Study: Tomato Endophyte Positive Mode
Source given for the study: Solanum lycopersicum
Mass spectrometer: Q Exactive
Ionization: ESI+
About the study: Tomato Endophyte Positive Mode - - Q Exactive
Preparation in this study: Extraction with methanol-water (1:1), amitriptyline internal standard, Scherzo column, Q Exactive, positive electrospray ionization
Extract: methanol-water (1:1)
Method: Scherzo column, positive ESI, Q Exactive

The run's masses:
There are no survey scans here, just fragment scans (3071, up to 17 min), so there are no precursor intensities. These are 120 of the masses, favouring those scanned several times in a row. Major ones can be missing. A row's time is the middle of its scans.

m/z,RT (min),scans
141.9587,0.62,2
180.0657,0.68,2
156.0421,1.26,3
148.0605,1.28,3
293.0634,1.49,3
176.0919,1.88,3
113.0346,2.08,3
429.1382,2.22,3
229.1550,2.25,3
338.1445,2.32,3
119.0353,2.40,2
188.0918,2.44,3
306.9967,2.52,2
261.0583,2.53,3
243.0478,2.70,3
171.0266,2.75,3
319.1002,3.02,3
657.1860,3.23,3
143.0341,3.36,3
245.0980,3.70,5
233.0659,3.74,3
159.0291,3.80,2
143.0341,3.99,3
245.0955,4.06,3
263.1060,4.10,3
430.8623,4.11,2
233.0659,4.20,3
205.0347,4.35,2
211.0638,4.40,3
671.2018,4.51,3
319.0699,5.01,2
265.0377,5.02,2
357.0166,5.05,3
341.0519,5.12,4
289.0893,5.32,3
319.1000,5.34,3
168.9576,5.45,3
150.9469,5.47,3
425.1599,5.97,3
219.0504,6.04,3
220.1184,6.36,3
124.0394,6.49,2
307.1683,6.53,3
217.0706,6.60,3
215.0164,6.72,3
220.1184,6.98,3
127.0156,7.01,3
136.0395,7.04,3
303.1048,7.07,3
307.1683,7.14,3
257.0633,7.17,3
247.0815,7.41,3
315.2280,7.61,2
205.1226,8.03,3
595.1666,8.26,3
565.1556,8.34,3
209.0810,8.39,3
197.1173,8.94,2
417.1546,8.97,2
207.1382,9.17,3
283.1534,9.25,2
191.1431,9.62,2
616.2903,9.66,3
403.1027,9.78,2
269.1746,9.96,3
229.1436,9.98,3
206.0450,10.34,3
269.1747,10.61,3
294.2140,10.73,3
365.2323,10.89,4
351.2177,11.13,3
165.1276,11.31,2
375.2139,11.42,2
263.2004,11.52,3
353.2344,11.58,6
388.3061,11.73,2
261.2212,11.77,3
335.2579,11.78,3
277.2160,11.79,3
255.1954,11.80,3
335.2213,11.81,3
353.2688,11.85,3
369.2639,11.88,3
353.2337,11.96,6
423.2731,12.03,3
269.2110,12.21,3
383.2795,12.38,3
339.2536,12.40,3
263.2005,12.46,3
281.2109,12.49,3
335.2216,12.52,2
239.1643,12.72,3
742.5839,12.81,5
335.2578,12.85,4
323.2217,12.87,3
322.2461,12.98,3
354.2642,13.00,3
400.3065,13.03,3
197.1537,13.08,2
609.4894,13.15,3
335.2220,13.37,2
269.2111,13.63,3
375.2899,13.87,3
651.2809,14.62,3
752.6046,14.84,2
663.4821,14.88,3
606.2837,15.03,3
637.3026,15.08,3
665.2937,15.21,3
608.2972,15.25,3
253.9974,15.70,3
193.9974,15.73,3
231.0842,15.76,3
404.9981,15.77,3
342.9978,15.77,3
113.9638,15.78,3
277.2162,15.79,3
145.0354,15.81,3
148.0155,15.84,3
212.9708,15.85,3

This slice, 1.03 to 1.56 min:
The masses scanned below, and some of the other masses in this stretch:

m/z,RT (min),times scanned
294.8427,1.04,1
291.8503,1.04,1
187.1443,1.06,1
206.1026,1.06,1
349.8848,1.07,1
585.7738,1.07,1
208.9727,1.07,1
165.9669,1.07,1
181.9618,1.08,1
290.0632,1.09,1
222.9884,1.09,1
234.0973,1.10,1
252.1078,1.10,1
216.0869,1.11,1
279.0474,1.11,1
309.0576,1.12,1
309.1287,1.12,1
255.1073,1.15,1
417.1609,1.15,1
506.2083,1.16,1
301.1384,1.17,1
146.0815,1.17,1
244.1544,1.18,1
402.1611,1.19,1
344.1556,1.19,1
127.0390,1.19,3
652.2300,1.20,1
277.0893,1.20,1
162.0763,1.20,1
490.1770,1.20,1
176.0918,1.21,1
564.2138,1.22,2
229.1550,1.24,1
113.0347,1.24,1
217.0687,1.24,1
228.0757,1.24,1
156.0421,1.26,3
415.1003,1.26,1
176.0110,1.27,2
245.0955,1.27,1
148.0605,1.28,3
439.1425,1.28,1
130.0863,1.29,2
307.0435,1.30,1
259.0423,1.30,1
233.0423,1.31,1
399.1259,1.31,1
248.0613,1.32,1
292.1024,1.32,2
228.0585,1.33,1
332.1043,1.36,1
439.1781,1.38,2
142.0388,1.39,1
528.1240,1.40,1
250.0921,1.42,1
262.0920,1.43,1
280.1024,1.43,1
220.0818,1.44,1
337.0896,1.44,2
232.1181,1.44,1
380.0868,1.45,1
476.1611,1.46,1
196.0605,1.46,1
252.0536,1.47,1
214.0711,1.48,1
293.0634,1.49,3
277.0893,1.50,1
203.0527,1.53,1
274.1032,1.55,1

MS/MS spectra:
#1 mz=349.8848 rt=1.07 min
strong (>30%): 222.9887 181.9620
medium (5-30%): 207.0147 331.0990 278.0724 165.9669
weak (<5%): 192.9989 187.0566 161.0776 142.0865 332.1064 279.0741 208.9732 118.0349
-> Reads as inorganic or metal-containing ion. This scan alone may not settle the call.

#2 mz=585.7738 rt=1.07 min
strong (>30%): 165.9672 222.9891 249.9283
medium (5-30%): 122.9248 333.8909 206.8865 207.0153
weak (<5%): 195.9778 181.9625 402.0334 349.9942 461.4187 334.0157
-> Reads as inorganic or metal-containing ion.

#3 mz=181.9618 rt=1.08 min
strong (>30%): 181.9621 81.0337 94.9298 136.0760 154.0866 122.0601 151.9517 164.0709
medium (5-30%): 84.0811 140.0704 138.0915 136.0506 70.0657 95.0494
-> Reads as inorganic or metal-containing ion. This scan alone may not settle the call.

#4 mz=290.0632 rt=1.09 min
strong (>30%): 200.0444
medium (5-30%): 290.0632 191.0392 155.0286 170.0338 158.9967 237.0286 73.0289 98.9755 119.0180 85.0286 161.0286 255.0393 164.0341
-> Ion C9H17KNO7+, likely [M+K]+ of C9H17NO7; structure open. Likely class: Carboxylic acids and derivatives. This ion alone may not settle the call.
Annotated peaks: 290.0632 C9H17KNO7+ (precursor); 164.0341 C8H6NO3+; 85.0286 C4H5O2+; 73.0289 C3H5O2+

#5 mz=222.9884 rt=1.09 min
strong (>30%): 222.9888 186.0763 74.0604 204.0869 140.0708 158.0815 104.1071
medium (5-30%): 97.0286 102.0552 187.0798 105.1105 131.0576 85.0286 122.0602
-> Unknown.

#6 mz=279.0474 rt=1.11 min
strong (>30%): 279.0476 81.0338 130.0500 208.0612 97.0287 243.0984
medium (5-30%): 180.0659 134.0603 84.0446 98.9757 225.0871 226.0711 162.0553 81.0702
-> Reads as metal adduct ion.

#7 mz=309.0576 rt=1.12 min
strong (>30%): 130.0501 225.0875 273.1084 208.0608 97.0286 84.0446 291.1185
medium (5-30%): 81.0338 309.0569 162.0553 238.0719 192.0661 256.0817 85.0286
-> By mass alone: 97.0286 C5H5O2+, 85.0286 C4H5O2+, 84.0446 C4H6NO+, 81.0338 C5H5O+. Often a marker: 84.0446 (glutamate or glutamine fragment); isomers are possible.

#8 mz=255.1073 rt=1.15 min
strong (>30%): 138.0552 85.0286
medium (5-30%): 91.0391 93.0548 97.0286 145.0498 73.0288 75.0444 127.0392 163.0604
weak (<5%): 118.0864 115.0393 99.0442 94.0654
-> Ion formula C9H19O8+; adduct and structure open. Likely class: Glycerolipids.
Annotated peaks: 163.0604 C6H11O5+ loss of C3H8O3; 145.0498 C6H9O4+; 127.0392 C6H7O3+; 97.0286 C5H5O2+; 93.0548 C3H9O3+ loss of C6H10O5; 91.0391 C3H7O3+ loss of C6H12O5; 85.0286 C4H5O2+; 75.0444 C3H7O2+ loss of C6H12O6; 73.0288 C3H5O2+ loss of C6H14O6

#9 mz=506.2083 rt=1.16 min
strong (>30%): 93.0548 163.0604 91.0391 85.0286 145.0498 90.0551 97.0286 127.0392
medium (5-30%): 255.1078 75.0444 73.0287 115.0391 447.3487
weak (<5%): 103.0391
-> Best ion formula, uncertain: C18H36NO15+.
Annotated peaks: 255.1078 C9H19O8+; 163.0604 C6H11O5+; 145.0498 C6H9O4+; 127.0392 C6H7O3+; 115.0391 C5H7O3+; 97.0286 C5H5O2+; 93.0548 C3H9O3+; 91.0391 C3H7O3+; 85.0286 C4H5O2+; 75.0444 C3H7O2+; 73.0287 C3H5O2+

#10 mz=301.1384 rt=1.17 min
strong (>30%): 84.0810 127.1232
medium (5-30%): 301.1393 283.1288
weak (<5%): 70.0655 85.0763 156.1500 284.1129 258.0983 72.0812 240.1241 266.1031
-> Best ion formula, uncertain: C13H21N2O6+.
Annotated peaks: 301.1393 C13H21N2O6+ (precursor); 283.1288 C13H19N2O5+ loss of H2O; 127.1232 C7H15N2+ loss of C6H6O6; 84.0810 C5H10N+

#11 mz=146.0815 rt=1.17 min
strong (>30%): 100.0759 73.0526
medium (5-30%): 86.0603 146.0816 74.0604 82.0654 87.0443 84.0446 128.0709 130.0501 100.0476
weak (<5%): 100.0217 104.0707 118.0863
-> Ion formula C6H12NO3+; adduct and structure open. This scan alone may not settle the call.
Annotated peaks: 146.0816 C6H12NO3+ (precursor); 130.0501 C5H8NO3+ loss of CH4; 128.0709 C6H10NO2+ loss of H2O; 100.0759 C5H10NO+ loss of CH2O2; 87.0443 C4H7O2+ loss of C2H5NO; 86.0603 C4H8NO+ loss of C2H4O2; 84.0446 C4H6NO+ loss of C2H6O2; 82.0654 C5H8N+ loss of CH2O2 + H2O; 74.0604 C3H8NO+ loss of C3H4O2

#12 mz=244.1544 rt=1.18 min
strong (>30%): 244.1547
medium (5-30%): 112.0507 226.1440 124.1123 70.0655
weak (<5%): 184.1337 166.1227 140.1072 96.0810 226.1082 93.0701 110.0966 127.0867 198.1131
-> Ion formula C12H22NO4+; adduct and structure open.
Annotated peaks: 244.1547 C12H22NO4+ (precursor); 226.1440 C12H20NO3+ loss of H2O; 198.1131 C10H16NO3+ loss of C2H6O; 184.1337 C10H18NO2+ loss of C2H4O2; 166.1227 C10H16NO+ loss of C2H6O3; 140.1072 C8H14NO+ loss of C4H8O3; 124.1123 C8H14N+ loss of C4H8O4; 110.0966 C7H12N+ loss of C5H10O4; 96.0810 C6H10N+ loss of C6H12O4; 93.0701 C7H9+ loss of C5H13NO4; 70.0655 C4H8N+ loss of C8H14O4

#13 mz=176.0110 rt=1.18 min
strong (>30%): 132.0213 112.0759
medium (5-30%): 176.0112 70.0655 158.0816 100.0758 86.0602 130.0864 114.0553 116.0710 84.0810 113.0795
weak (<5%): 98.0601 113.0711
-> Best ion formula, uncertain: C7H7KNO2+. This ion alone may not settle the call.
Annotated peaks: 176.0112 C7H7KNO2+ (precursor); 132.0213 C6H7KN+ loss of CO2

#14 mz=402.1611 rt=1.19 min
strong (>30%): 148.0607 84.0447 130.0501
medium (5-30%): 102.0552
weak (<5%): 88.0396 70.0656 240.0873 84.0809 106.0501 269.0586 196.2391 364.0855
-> By mass alone: 130.0501 C5H8NO3+, 102.0552 C4H8NO2+, 84.0447 C4H6NO+. Often a marker: 84.0447 (glutamate or glutamine fragment); isomers are possible.

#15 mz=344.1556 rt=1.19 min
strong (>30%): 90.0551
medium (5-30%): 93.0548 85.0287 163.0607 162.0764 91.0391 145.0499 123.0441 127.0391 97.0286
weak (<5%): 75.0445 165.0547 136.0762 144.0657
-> Tentative formulas, best first: C12H26NO10+, score 0.90. If C12H26NO10+: assigned product ions: 165.0547 C9H9O3+, 163.0607 C6H11O5+, 162.0764 C6H12NO4+, 145.0499 C6H9O4+, 127.0391 C6H7O3+, 123.0441 C7H7O2+, 97.0286 C5H5O2+, 93.0548 C3H9O3+, 91.0391 C3H7O3+, 85.0287 C4H5O2+, 75.0445 C3H7O2+.

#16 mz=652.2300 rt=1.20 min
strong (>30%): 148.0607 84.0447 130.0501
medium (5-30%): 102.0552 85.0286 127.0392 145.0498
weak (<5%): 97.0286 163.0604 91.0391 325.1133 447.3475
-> By mass alone: 130.0501 C5H8NO3+, 127.0392 C6H7O3+, 102.0552 C4H8NO2+, 85.0286 C4H5O2+, 84.0447 C4H6NO+. Often a marker: 84.0447 (glutamate or glutamine fragment); isomers are possible.

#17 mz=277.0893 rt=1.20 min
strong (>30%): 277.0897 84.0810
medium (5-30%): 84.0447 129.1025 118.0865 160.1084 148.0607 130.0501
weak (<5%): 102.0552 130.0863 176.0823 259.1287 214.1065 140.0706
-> By mass alone: 130.0863 C6H12NO2+, 130.0501 C5H8NO3+, 129.1025 C6H13N2O+, 118.0865 C5H12NO2+, 102.0552 C4H8NO2+, 84.0810 C5H10N+, 84.0447 C4H6NO+. Often a marker: 84.0810 (lysine or pipecolate immonium), 84.0447 (glutamate or glutamine fragment); isomers are possible.

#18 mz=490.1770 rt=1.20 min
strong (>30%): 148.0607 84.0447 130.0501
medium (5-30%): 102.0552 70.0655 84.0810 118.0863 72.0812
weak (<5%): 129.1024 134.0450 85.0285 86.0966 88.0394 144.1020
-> By mass alone: 130.0501 C5H8NO3+, 118.0863 C5H12NO2+, 102.0552 C4H8NO2+, 84.0810 C5H10N+, 84.0447 C4H6NO+, 72.0812 C4H10N+, 70.0655 C4H8N+. Often a marker: 84.0447 (glutamate or glutamine fragment); isomers are possible.

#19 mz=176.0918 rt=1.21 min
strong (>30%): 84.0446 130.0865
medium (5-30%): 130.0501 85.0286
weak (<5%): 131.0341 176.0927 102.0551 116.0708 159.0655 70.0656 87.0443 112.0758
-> [M+H]+ of C7H13NO4, probably Poly(gamma-ethyl L-glutamate), CCOC(=O)CCC(N)C(=O)O. Likely class: Carboxylic acids and derivatives.
Annotated peaks: 176.0927 C7H14NO4+ (precursor); 131.0341 C5H7O4+ loss of C2H7N; 130.0865 C6H12NO2+ loss of CH2O2; 130.0501 C5H8NO3+ loss of C2H6O; 85.0286 C4H5O2+ loss of C3H9NO2; 84.0446 C4H6NO+ loss of C3H8O3
Chance of each structure for C7H13NO4 [M+H]+: 0.77 Poly(gamma-ethyl L-glutamate), CCOC(=O)CCC(N)C(=O)O; 0.23 something else

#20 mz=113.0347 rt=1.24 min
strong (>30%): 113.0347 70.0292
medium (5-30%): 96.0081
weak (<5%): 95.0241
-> [M+H]+ of C4H4N2O2, probably Uracil, O=c1cc[nH]c(=O)[nH]1.
Annotated peaks: 113.0347 C4H5N2O2+ (precursor); 96.0081 C4H2NO2+ loss of NH3; 95.0241 C4H3N2O+ loss of H2O; 70.0292 C3H4NO+ loss of HNCO
Chance of each structure for C4H4N2O2 [M+H]+: 0.80 Uracil, O=c1cc[nH]c(=O)[nH]1; 0.20 something else

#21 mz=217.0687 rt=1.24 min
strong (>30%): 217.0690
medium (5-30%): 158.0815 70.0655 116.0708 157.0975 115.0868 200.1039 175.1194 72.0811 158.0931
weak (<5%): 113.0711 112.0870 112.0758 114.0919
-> By mass alone: 113.0711 C5H9N2O+, 112.0758 C6H10NO+, 70.0655 C4H8N+. Often a marker: 70.0655 (proline immonium); isomers are possible.

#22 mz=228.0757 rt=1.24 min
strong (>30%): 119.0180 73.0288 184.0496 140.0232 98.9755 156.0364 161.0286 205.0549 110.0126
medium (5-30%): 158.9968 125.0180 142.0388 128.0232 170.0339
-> Reads as calcium adduct ion (CaC6H17N2O3Na+).

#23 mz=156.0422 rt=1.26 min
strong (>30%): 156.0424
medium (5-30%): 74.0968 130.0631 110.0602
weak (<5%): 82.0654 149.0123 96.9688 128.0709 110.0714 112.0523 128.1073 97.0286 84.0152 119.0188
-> Unassigned.

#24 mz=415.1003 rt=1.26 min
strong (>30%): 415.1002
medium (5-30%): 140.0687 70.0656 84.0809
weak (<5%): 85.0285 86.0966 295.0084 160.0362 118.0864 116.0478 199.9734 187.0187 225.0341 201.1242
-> By mass alone: 118.0864 C5H12NO2+, 86.0966 C5H12N+, 85.0285 C4H5O2+, 84.0809 C5H10N+, 70.0656 C4H8N+. Often a marker: 86.0966 (leucine or isoleucine immonium), 84.0809 (lysine or pipecolate immonium), 70.0656 (proline immonium); isomers are possible.

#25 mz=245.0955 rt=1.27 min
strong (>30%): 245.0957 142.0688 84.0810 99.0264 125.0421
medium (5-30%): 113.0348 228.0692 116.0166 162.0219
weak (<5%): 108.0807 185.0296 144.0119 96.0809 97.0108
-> Ion C10H17N2O3S+, likely [M+H]+ of C10H16N2O3S; structure open. Likely class: Carboxylic acids and derivatives. This scan alone may not settle the call.
Annotated peaks: 245.0957 C10H17N2O3S+ (precursor); 228.0692 C10H14NO3S+ loss of NH3; 162.0219 C5H8NO3S+ loss of C5H9N; 144.0119 C5H6NO2S+ loss of C5H11NO; 142.0688 C7H12NS+ loss of C3H5NO3; 125.0421 C7H9S+ loss of C3H8N2O3; 116.0166 C4H6NOS+ loss of C6H11NO2; 113.0348 C4H5N2O2+ loss of C6H12OS; 108.0807 C7H10N+ loss of C3H7NO3S; 99.0264 C5H7S+ loss of C5H10N2O3; 97.0108 C5H5S+ loss of C5H12N2O3; 96.0809 C6H10N+ loss of C4H7NO3S; 84.0810 C5H10N+ loss of C5H7NO3S

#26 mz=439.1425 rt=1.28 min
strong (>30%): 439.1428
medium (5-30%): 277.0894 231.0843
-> Ion C15H28NaO13+, likely [M+Na]+ of C15H28O13; structure open.
Annotated peaks: 439.1428 C15H28NaO13+ (precursor); 277.0894 C9H18NaO8+ loss of C6H10O5; 231.0843 C8H16NaO6+

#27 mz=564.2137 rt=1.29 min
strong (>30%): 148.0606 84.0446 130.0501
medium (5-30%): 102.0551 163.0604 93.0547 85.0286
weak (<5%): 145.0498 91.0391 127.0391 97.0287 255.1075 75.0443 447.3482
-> By mass alone: 130.0501 C5H8NO3+, 102.0551 C4H8NO2+, 93.0547 C3H9O3+, 85.0286 C4H5O2+, 84.0446 C4H6NO+. Often a marker: 84.0446 (glutamate or glutamine fragment); isomers are possible.

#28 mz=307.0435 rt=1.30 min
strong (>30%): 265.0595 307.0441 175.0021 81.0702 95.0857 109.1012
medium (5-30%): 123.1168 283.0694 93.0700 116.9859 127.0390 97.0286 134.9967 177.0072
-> Precursor loses C5H8O4 to 175.0021. By mass alone: 127.0390 C6H7O3+, 97.0286 C5H5O2+, 95.0857 C7H11+, 93.0700 C7H9+, 81.0702 C6H9+.

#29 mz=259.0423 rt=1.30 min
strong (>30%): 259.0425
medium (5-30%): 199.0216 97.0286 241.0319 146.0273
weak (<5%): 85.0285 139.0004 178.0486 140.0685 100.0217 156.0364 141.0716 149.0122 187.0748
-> Ion C8H12NaO8+, likely [M+Na]+ of C8H12O8; structure open.
Annotated peaks: 259.0425 C8H12NaO8+ (precursor); 241.0319 C8H10NaO7+ loss of H2O; 199.0216 C6H8NaO6+ loss of C2H4O2; 139.0004 C4H4NaO4+ loss of C4H8O4; 97.0286 C5H5O2+ loss of C3H7NaO6; 85.0285 C4H5O2+ loss of C4H7NaO6

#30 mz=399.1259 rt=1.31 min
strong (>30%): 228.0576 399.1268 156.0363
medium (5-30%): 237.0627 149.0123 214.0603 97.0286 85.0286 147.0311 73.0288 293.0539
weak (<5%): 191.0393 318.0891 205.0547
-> By mass alone: 97.0286 C5H5O2+, 85.0286 C4H5O2+, 73.0288 C3H5O2+.

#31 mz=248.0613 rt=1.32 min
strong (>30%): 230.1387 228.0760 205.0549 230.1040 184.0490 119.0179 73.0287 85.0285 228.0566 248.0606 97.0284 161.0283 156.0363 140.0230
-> Precursor loses HNCO to 205.0549, C5H7NO3 to 119.0179.

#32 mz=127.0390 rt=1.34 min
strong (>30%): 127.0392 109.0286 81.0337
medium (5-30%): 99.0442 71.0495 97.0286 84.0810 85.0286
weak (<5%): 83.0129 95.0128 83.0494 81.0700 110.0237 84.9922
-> Precursor loses H2O to 109.0286, CO to 99.0442, CH2O to 97.0286, CH2O2 to 81.0337. By mass alone: 109.0286 C6H5O2+, 99.0442 C5H7O2+, 97.0286 C5H5O2+, 85.0286 C4H5O2+, 83.0129 C4H3O2+, 81.0337 C5H5O+, 71.0495 C4H7O+.

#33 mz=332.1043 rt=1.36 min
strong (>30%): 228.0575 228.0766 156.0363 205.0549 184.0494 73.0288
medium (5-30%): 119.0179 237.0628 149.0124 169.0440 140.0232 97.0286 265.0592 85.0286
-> By mass alone: 97.0286 C5H5O2+, 85.0286 C4H5O2+, 73.0288 C3H5O2+.

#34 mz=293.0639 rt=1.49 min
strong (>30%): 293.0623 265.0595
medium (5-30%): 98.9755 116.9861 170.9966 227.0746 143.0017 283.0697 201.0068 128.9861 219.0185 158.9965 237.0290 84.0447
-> By mass alone: 84.0447 C4H6NO+. Often a marker: 84.0447 (glutamate or glutamine fragment); isomers are possible.

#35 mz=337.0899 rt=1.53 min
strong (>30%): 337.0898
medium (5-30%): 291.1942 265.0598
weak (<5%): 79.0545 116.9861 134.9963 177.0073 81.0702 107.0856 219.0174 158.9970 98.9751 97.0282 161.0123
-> Best ion formula, uncertain: C14H18NaO8+. This ion alone may not settle the call.

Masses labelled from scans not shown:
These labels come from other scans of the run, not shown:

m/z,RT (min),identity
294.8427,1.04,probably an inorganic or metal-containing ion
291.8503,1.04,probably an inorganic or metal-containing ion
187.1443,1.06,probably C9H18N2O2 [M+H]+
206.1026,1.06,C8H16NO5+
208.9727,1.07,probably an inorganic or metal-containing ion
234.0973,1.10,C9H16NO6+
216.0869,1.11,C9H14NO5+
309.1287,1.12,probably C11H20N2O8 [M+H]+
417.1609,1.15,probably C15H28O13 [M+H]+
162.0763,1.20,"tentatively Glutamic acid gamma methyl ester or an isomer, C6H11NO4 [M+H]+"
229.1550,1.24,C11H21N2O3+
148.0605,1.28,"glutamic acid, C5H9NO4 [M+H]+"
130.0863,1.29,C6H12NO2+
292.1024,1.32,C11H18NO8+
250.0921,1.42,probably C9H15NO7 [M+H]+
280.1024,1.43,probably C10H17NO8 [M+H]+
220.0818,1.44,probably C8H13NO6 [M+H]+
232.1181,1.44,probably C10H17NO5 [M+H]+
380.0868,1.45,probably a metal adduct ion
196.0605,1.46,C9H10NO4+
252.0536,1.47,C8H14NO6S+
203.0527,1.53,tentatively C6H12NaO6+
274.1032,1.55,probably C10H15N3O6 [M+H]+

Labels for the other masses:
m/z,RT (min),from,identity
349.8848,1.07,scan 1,probably an inorganic or metal-containing ion
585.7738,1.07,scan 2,probably an inorganic or metal-containing ion
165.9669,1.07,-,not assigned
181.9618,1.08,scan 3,probably an inorganic or metal-containing ion
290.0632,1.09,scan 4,probably C9H17NO7 [M+K]+
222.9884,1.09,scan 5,not assigned
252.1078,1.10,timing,probably [M+H]+ of the molecule that gives 290.0632 (C9H17NO7)
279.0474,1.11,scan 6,probably a metal adduct ion
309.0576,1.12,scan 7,not assigned
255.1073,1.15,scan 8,C9H19O8+
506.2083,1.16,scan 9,tentatively C18H36NO15+
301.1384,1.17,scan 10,tentatively C13H21N2O6+
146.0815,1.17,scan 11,probably C6H12NO3+
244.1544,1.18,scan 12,C12H22NO4+
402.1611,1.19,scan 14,not assigned
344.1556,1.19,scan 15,not assigned
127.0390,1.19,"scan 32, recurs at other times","not assigned (perhaps background, or a peak's tail)"
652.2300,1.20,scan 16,not assigned
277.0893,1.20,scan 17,not assigned
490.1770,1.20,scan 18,not assigned
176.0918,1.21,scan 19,"likely Poly(gamma-ethyl L-glutamate), C7H13NO4 [M+H]+"
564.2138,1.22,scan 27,not assigned
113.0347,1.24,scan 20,"likely Uracil, C4H4N2O2 [M+H]+"
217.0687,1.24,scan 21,not assigned
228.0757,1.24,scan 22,probably a calcium adduct ion
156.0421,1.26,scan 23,not assigned
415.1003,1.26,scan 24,not assigned
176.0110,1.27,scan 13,tentatively C7H7KNO2+
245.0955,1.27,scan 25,probably C10H16N2O3S [M+H]+
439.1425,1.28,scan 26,probably C15H28O13 [M+Na]+
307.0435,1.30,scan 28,not assigned
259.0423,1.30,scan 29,probably C8H12O8 [M+Na]+
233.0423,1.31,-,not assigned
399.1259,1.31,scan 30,not assigned
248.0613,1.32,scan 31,not assigned
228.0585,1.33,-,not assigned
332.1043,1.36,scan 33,not assigned
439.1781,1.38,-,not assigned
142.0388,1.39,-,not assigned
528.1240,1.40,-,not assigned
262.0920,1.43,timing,probably [M+H-H2O]+ of the molecule that gives 280.1024 (C10H17NO8)
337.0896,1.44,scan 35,tentatively C14H18NaO8+
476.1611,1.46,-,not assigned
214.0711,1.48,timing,probably [M+H-2H2O]+ of the molecule that gives 250.0921 (C9H15NO7)
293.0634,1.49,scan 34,not assigned
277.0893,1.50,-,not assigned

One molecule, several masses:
- At 1.09 min, 2 masses probably come from one molecule, C9H17NO7: 290.0632 [M+K]+ and 252.1078 [M+H]+.
- At 1.42 min, 2 masses probably come from one molecule, C9H15NO7: 250.0921 [M+H]+ and 214.0711 [M+H-2H2O]+.
- At 1.43 min, 2 masses probably come from one molecule, C10H17NO8: 280.1024 [M+H]+ and 262.0920 [M+H-H2O]+.